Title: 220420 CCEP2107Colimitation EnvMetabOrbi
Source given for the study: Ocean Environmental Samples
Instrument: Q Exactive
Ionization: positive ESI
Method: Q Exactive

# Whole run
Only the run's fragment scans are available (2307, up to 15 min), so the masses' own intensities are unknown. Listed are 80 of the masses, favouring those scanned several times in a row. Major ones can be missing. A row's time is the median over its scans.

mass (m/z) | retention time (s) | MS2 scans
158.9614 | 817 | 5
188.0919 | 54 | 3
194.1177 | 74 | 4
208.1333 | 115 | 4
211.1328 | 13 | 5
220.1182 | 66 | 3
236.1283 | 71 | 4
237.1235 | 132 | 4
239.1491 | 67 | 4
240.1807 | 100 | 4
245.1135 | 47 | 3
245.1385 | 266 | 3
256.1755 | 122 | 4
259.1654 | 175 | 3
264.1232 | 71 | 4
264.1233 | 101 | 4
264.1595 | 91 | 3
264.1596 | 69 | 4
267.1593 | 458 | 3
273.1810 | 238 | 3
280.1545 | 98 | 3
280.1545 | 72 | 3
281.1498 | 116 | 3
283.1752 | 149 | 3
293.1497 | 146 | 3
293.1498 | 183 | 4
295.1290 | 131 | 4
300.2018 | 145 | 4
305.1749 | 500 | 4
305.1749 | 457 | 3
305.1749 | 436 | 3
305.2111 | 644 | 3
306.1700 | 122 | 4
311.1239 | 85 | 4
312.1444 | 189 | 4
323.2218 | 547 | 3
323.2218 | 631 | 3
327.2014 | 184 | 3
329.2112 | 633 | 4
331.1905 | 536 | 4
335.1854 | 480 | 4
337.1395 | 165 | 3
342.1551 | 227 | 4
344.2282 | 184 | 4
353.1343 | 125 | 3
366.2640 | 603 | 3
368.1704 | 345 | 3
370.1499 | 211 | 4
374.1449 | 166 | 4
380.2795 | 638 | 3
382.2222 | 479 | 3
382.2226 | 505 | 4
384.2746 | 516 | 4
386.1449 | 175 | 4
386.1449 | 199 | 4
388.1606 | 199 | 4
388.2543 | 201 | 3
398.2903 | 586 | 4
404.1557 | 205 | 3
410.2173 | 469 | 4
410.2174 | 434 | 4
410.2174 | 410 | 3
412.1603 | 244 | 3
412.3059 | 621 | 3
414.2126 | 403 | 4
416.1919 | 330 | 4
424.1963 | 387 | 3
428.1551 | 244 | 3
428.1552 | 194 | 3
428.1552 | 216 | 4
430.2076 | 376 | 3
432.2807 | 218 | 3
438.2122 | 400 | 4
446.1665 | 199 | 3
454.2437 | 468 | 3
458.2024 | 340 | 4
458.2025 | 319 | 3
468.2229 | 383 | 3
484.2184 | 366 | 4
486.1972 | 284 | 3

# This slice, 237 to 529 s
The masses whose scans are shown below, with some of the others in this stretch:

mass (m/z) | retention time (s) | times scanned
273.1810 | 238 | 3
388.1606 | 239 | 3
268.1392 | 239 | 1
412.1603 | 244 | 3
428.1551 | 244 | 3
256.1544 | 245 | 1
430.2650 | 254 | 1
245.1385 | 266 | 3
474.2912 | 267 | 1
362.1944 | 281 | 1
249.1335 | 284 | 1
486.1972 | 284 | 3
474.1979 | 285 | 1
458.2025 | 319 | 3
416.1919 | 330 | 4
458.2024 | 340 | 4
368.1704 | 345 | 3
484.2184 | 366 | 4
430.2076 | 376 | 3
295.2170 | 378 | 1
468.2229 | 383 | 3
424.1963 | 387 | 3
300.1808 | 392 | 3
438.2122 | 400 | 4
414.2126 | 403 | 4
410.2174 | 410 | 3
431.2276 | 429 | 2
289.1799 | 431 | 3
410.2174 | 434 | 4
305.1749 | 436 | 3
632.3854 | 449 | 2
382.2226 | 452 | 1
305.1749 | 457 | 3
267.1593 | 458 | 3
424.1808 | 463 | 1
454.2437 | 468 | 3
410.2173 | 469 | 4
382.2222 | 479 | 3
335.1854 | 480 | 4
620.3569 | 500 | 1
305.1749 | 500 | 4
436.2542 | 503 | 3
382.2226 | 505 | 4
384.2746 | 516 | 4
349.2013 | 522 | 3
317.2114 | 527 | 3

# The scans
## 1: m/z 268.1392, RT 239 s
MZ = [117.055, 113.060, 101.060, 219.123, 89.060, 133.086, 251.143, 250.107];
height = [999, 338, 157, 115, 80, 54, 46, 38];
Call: Ion C10H22NO7+, likely [M+NH4]+ of C10H18O7; structure open.
Peaks:
- 89.060: C4H9O2+ (C6H13NO5 lost)
- 101.060: C5H9O2+ (C5H13NO5 lost)
- 113.060: C6H9O2+
- 117.055: C5H9O3+ (C5H13NO4 lost)

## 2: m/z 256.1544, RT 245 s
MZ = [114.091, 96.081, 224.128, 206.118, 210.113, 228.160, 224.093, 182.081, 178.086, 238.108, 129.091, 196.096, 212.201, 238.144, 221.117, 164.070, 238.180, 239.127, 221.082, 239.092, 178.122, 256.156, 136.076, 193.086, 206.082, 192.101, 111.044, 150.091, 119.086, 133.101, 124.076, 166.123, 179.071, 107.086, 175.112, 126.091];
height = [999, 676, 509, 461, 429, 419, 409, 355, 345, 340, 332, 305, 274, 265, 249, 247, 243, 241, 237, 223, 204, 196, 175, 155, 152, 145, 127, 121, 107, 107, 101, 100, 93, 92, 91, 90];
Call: The ion is C13H22NO4+.
Peaks:
- 96.081: C6H10N+ (C7H12O4 lost)
- 107.086: C8H11+ (C5H11NO4 lost)
- 111.044: C6H7O2+ (C7H15NO2 lost)
- 114.091: C6H12NO+ (C7H10O3 lost)
- 119.086: C9H11+ (C4H11NO4 lost)
- 124.076: C7H10NO+ (C6H12O3 lost)
- 126.091: C7H12NO+ (C6H10O3 lost)
- 129.091: C7H13O2+ (C6H9NO2 lost)
- 136.076: C8H10NO+ (C5H12O3 lost)
- 150.091: C9H12NO+ (C4H10O3 lost)
- 166.123: C10H16NO+ (C3H6O3 lost)
- 175.112: C12H15O+
- 178.086: C10H12NO2+
- 178.122: C11H16NO+ (C2H6O3 lost)
- 179.071: C10H11O3+
- 182.081: C9H12NO3+ (C4H10O lost)
- 193.086: C11H13O3+
- 196.096: C10H14NO3+ (C3H8O lost)
- 206.118: C12H16NO2+
- 210.113: C11H16NO3+ (C2H6O lost)
- 221.117: C13H17O3+ (H2O + NH3 lost)
- 224.128: C12H18NO3+ (CH4O lost)
- 228.160: C12H22NO3+ (CO lost)
- 238.144: C13H20NO3+ (H2O lost)
- 239.127: C13H19O4+ (NH3 lost)
- 256.156: C13H22NO4+ precursor

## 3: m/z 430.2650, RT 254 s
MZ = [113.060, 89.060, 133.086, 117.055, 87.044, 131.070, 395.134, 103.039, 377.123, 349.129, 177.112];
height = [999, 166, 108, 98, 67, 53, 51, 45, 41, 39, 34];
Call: Ion C18H40NO10+, likely [M+NH4]+ of C18H36O10; structure open.
Peaks:
- 87.044: C4H7O2+
- 89.060: C4H9O2+
- 103.039: C4H7O3+
- 113.060: C6H9O2+
- 117.055: C5H9O3+
- 131.070: C6H11O3+

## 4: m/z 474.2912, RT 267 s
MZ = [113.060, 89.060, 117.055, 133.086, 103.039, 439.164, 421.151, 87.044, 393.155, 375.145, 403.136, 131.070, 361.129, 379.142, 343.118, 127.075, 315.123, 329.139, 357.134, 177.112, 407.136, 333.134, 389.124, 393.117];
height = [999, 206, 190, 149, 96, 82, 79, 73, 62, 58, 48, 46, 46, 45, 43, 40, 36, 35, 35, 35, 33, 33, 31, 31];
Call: Ion C20H44NO11+, likely [M+NH4]+ of C20H40O11; structure open.
Peaks:
- 87.044: C4H7O2+
- 89.060: C4H9O2+
- 103.039: C4H7O3+
- 113.060: C6H9O2+
- 117.055: C5H9O3+
- 127.075: C7H11O2+
- 131.070: C6H11O3+

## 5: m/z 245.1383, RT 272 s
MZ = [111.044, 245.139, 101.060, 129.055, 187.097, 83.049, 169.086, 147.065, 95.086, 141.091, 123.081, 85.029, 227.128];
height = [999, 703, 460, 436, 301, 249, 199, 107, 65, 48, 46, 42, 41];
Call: The ion is C12H21O5+.
Peaks:
- 83.049: C5H7O+ (C7H14O4 lost)
- 85.029: C4H5O2+ (C8H16O3 lost)
- 95.086: C7H11+ (C5H10O5 lost)
- 101.060: C5H9O2+ (C7H12O3 lost)
- 111.044: C6H7O2+ (C6H14O3 lost)
- 123.081: C8H11O+ (C4H10O4 lost)
- 129.055: C6H9O3+ (C6H12O2 lost)
- 141.091: C8H13O2+ (C4H8O3 lost)
- 147.065: C6H11O4+ (C6H10O lost)
- 169.086: C9H13O3+ (C3H8O2 lost)
- 187.097: C9H15O4+ (C3H6O lost)
- 227.128: C12H19O4+ (H2O lost)
- 245.139: C12H21O5+ precursor

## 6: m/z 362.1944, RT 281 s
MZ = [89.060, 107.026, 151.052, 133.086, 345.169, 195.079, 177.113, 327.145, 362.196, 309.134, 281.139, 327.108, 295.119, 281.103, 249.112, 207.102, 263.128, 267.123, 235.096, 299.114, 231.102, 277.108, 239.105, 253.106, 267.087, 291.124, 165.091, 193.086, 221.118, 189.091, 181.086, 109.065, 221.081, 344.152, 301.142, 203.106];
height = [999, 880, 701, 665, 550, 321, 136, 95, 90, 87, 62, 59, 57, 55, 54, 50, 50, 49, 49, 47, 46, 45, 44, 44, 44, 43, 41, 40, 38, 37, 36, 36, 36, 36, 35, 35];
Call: Ion C14H33ClNO7+, likely [M+NH4]+ of C14H29ClO7; structure open.
Peaks:
- 89.060: C4H9O2+
- 107.026: C4H8ClO+
- 151.052: C6H12ClO2+
- 165.091: C10H13O2+
- 177.113: C8H17O4+
- 195.079: C8H16ClO3+
- 345.169: C14H30ClO7+ (NH3 lost)
- 362.196: C14H33ClNO7+ precursor
Chance of each structure for C14H29ClO7 [M+NH4]+:
- OCCOCCOCCOCCOCCOCCOCCCl, p=43%
- none of these, p=57%

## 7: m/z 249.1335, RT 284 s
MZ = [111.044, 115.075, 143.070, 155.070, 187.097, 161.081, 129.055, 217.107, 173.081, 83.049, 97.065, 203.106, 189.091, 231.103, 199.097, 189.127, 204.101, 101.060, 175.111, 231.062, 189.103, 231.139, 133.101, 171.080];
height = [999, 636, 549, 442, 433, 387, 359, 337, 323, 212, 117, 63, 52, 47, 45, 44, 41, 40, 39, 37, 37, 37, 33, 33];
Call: Ion C11H21O6+, likely [M+H]+ of C11H20O6; structure open.
Peaks:
- 83.049: C5H7O+ (C6H14O5 lost)
- 97.065: C6H9O+ (C5H12O5 lost)
- 101.060: C5H9O2+ (C6H12O4 lost)
- 111.044: C6H7O2+
- 115.075: C6H11O2+ (C5H10O4 lost)
- 129.055: C6H9O3+ (C5H12O3 lost)
- 143.070: C7H11O3+ (C4H10O3 lost)
- 155.070: C8H11O3+
- 161.081: C7H13O4+ (C4H8O2 lost)
- 173.081: C8H13O4+ (C3H8O2 lost)
- 187.097: C9H15O4+ (C2H6O2 lost)
- 199.097: C10H15O4+
- 217.107: C10H17O5+ (CH4O lost)
Chance of each structure for C11H20O6 [M+H]+:
- 6-O-[2-(2-hydroxyethoxy)ethyl] 1-O-methyl hexanedioate, COC(=O)CCCCC(=O)OCCOCCO (in silico), p=13%
- O=C(O)CCCCCC(=O)OCCOCCO (in silico), p=4%
- none of these, p=83%

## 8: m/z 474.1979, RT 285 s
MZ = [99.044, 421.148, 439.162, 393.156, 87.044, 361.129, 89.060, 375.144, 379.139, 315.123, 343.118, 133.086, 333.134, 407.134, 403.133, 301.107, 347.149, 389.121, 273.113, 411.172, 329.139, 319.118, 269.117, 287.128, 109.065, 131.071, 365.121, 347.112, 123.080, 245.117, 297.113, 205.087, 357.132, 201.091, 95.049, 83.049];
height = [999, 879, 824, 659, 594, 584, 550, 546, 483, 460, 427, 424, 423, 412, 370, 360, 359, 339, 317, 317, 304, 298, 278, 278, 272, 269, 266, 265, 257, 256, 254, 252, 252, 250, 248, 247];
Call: The ion is C21H32NO11+.
Peaks:
- 83.049: C5H7O+
- 87.044: C4H7O2+
- 89.060: C4H9O2+
- 95.049: C6H7O+
- 99.044: C5H7O2+
- 109.065: C7H9O+
- 123.080: C8H11O+
- 131.071: C6H11O3+
- 201.091: C13H13O2+
- 205.087: C12H13O3+
- 245.117: C15H17O3+
- 297.113: C18H17O4+
- 315.123: C18H19O5+
- 329.139: C19H21O5+
- 333.134: C18H21O6+
- 343.118: C19H19O6+
- 347.112: C18H19O7+
- 347.149: C19H23O6+
- 361.129: C19H21O7+
- 375.144: C20H23O7+
- 379.139: C19H23O8+
- 407.134: C20H23O9+

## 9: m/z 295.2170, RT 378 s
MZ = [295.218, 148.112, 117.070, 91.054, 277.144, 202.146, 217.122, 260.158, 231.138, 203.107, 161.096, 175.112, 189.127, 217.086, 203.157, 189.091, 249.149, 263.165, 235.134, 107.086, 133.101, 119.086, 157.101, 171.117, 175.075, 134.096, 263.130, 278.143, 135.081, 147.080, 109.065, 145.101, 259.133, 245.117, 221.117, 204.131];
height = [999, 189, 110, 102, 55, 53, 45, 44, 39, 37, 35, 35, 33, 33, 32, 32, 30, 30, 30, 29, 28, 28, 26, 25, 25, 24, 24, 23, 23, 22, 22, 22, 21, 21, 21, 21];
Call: The ion is C20H27N2+.

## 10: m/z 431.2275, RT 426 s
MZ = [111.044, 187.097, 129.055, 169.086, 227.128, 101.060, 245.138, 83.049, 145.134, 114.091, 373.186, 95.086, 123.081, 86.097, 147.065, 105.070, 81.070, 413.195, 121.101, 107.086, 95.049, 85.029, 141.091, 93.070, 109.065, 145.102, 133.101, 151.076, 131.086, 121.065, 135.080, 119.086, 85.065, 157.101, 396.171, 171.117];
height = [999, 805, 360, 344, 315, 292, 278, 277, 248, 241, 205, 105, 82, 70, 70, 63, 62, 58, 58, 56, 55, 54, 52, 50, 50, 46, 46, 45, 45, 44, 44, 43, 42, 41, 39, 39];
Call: Ion C21H35O9+, likely [M+H]+ of C21H34O9; structure open.
Peaks:
- 81.070: C6H9+
- 83.049: C5H7O+
- 85.029: C4H5O2+
- 85.065: C5H9O+
- 93.070: C7H9+
- 95.049: C6H7O+
- 95.086: C7H11+
- 101.060: C5H9O2+
- 105.070: C8H9+
- 107.086: C8H11+
- 109.065: C7H9O+
- 111.044: C6H7O2+
- 119.086: C9H11+
- 121.065: C8H9O+
- 121.101: C9H13+
- 123.081: C8H11O+
- 129.055: C6H9O3+
- 131.086: C10H11+
- 135.080: C9H11O+
- 141.091: C8H13O2+
- 145.102: C11H13+
- 147.065: C6H11O4+
- 151.076: C9H11O2+
- 157.101: C12H13+
- 169.086: C9H13O3+
- 187.097: C9H15O4+
- 227.128: C12H19O4+
- 245.138: C12H21O5+ (C9H14O4 lost)
- 373.186: C18H29O8+ (C3H6O lost)

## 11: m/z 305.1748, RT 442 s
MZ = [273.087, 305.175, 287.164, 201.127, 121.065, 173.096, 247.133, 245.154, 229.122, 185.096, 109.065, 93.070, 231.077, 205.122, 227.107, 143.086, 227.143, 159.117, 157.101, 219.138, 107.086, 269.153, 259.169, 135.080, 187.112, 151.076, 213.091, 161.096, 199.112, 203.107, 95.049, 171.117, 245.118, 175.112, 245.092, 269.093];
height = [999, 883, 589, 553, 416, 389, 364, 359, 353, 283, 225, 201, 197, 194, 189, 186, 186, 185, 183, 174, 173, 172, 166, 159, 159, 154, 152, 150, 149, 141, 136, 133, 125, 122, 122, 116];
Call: The ion is C18H25O4+.
Peaks:
- 93.070: C7H9+
- 95.049: C6H7O+
- 107.086: C8H11+ (C10H14O4 lost)
- 109.065: C7H9O+ (C11H16O3 lost)
- 121.065: C8H9O+ (C10H16O3 lost)
- 135.080: C9H11O+ (C9H14O3 lost)
- 143.086: C11H11+ (C7H14O4 lost)
- 151.076: C9H11O2+ (C9H14O2 lost)
- 157.101: C12H13+ (C6H12O4 lost)
- 159.117: C12H15+ (C6H10O4 lost)
- 161.096: C11H13O+ (C7H12O3 lost)
- 171.117: C13H15+ (C5H10O4 lost)
- 173.096: C12H13O+ (C6H12O3 lost)
- 175.112: C12H15O+ (C6H10O3 lost)
- 185.096: C13H13O+ (C5H12O3 lost)
- 187.112: C13H15O+ (C5H10O3 lost)
- 199.112: C14H15O+ (C4H10O3 lost)
- 201.127: C14H17O+ (C4H8O3 lost)
- 203.107: C13H15O2+ (C5H10O2 lost)
- 205.122: C13H17O2+ (C5H8O2 lost)
- 219.138: C14H19O2+ (C4H6O2 lost)
- 227.107: C15H15O2+
- 227.143: C16H19O+ (C2H6O3 lost)
- 229.122: C15H17O2+ (C3H8O2 lost)
- 245.118: C15H17O3+ (C3H8O lost)
- 245.154: C16H21O2+ (C2H4O2 lost)
- 247.133: C15H19O3+ (C3H6O lost)
- 259.169: C17H23O2+ (CH2O2 lost)
- 269.153: C18H21O2+ (2 H2O lost)
- 287.164: C18H23O3+ (H2O lost)
- 305.175: C18H25O4+ precursor

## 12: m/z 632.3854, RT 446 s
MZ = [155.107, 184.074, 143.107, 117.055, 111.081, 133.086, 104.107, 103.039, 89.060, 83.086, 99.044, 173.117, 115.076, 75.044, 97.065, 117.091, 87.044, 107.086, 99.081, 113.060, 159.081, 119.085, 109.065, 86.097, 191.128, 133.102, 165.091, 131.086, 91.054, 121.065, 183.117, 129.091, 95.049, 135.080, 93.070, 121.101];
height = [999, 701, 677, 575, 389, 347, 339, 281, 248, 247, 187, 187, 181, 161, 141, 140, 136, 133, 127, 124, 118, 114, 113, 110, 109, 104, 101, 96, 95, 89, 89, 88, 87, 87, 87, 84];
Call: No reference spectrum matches. No confident formula. Small ions: 173.117 C9H17O3+, 165.091 C10H13O2+, 155.107 C9H15O2+, 143.107 C8H15O2+, 135.080 C9H11O+, 131.086 C10H11+, 129.091 C7H13O2+, 121.101 C9H13+, 121.065 C8H9O+, 119.085 C9H11+, 117.091 C6H13O2+, 117.055 C5H9O3+, 115.076 C6H11O2+, 113.060 C6H9O2+, 111.081 C7H11O+, 109.065 C7H9O+, 107.086 C8H11+, 104.107 C5H14NO+, 103.039 C4H7O3+, 99.081 C6H11O+, 99.044 C5H7O2+, 97.065 C6H9O+, 95.049 C6H7O+, 93.070 C7H9+, 91.054 C7H7+, 89.060 C4H9O2+, 87.044 C4H7O2+, 86.097 C5H12N+, 83.086 C6H11+, 75.044 C3H7O2+. Often a marker: 104.107 (choline), 89.060 (polyethylene glycol unit); isomers are possible.

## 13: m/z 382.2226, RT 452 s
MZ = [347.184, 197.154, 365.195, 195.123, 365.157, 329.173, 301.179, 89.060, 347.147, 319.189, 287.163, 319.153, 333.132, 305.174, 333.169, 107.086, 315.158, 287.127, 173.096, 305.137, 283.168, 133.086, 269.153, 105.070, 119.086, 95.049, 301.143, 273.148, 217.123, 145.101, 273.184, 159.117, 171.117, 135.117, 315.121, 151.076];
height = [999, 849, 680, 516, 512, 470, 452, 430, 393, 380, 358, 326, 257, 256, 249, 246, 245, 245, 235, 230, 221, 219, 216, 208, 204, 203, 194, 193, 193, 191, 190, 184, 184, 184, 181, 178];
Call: Ion C20H32NO6+, likely [M+NH4]+ of C20H28O6; structure open.

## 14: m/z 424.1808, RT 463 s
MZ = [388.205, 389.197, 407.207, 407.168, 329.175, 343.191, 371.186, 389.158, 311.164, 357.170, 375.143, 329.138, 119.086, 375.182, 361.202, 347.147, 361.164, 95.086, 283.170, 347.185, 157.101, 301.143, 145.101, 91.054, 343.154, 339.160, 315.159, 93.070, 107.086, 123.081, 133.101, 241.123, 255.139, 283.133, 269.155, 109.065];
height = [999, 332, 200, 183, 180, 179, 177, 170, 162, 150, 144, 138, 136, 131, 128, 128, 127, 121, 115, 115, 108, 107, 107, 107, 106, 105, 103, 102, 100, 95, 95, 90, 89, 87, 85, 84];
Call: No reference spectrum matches. No confident formula. Losses from the precursor: HCl to 388.205. Small ions: 157.101 C12H13+, 145.101 C11H13+, 123.081 C8H11O+, 119.086 C9H11+, 109.065 C7H9O+, 107.086 C8H11+, 95.086 C7H11+, 93.070 C7H9+, 91.054 C7H7+.

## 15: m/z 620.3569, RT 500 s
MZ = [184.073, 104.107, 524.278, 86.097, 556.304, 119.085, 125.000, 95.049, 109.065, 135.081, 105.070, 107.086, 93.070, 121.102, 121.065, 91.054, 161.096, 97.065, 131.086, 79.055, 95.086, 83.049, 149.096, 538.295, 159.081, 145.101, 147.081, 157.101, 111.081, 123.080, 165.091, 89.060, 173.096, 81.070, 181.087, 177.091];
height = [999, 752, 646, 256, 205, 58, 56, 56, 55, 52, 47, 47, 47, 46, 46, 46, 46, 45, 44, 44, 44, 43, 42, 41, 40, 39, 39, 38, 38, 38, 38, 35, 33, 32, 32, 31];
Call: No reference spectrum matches. Candidate ion formulas, none certain: C30H55NO10P+ 0.14. Small ions: 135.081 C9H11O+, 119.085 C9H11+, 109.065 C7H9O+, 104.107 C5H14NO+, 95.049 C6H7O+, 86.097 C5H12N+. Often a marker: 104.107 (choline); isomers are possible.

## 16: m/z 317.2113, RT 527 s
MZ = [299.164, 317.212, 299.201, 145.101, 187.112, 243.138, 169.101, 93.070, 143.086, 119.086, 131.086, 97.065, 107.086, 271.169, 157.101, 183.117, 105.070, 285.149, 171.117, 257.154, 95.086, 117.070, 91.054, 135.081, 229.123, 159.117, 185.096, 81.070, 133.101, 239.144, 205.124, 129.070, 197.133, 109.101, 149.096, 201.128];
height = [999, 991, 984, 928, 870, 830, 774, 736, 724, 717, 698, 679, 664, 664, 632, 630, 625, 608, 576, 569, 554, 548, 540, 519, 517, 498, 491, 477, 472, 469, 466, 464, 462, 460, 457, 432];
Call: The ion is C20H29O3+.
Peaks:
- 81.070: C6H9+
- 91.054: C7H7+
- 93.070: C7H9+
- 95.086: C7H11+
- 97.065: C6H9O+
- 105.070: C8H9+
- 107.086: C8H11+
- 109.101: C8H13+
- 117.070: C9H9+
- 119.086: C9H11+ (C11H18O3 lost)
- 129.070: C10H9+ (C10H20O3 lost)
- 131.086: C10H11+ (C10H18O3 lost)
- 135.081: C9H11O+ (C11H18O2 lost)
- 143.086: C11H11+ (C9H18O3 lost)
- 145.101: C11H13+ (C9H16O3 lost)
- 149.096: C10H13O+ (C10H16O2 lost)
- 157.101: C12H13+ (C8H16O3 lost)
- 159.117: C12H15+ (C8H14O3 lost)
- 169.101: C13H13+ (C7H16O3 lost)
- 171.117: C13H15+ (C7H14O3 lost)
- 183.117: C14H15+ (C6H14O3 lost)
- 185.096: C13H13O+ (C7H16O2 lost)
- 187.112: C13H15O+ (C7H14O2 lost)
- 197.133: C15H17+ (C5H12O3 lost)
- 201.128: C14H17O+ (C6H12O2 lost)
- 229.123: C15H17O2+ (C5H12O lost)
- 239.144: C17H19O+
- 243.138: C16H19O2+ (C4H10O lost)
- 257.154: C17H21O2+ (C3H8O lost)
- 271.169: C18H23O2+ (C2H6O lost)
- 299.201: C20H27O2+ (H2O lost)
- 317.212: C20H29O3+ precursor

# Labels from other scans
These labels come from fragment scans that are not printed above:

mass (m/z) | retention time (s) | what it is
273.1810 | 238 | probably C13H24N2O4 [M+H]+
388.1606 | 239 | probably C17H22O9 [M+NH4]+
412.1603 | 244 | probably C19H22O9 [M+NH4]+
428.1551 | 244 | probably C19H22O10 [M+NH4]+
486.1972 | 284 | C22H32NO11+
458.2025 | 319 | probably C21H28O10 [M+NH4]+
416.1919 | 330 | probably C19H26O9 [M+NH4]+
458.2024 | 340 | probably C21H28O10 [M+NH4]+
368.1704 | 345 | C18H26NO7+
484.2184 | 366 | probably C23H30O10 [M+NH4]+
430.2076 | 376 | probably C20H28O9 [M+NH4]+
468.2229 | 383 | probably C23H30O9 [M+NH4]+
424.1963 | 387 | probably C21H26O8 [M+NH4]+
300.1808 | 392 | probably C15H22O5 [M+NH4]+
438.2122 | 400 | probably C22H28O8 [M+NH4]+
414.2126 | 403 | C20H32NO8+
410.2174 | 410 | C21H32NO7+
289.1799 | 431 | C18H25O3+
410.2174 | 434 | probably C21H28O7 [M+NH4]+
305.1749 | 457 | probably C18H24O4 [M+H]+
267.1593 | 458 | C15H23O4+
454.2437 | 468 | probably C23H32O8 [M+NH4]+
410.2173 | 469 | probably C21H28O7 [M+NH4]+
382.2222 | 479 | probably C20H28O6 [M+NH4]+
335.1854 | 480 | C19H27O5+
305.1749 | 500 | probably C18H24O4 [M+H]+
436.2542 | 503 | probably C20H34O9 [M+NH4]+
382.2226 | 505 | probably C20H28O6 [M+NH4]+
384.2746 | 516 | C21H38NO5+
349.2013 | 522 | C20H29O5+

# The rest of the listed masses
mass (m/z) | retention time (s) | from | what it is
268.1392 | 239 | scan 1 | probably C10H18O7 [M+NH4]+
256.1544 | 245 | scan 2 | C13H22NO4+
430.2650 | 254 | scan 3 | probably C18H36O10 [M+NH4]+
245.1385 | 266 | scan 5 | C12H21O5+
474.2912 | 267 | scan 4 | probably C20H40O11 [M+NH4]+
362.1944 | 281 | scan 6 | probably C14H29ClO7 [M+NH4]+
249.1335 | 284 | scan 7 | probably C11H20O6 [M+H]+
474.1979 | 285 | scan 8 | C21H32NO11+
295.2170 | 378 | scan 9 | probably C20H27N2+
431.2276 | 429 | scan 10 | probably C21H34O9 [M+H]+
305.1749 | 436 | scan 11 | C18H25O4+
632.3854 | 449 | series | likely a PEG-type polymer or detergent, in a series 44.026 Da apart in neutral mass
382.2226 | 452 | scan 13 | probably C20H28O6 [M+NH4]+
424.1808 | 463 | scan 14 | unlabelled
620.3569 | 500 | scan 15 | unlabelled
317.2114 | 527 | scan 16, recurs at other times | C20H29O3+ (perhaps background, or a peak's tail)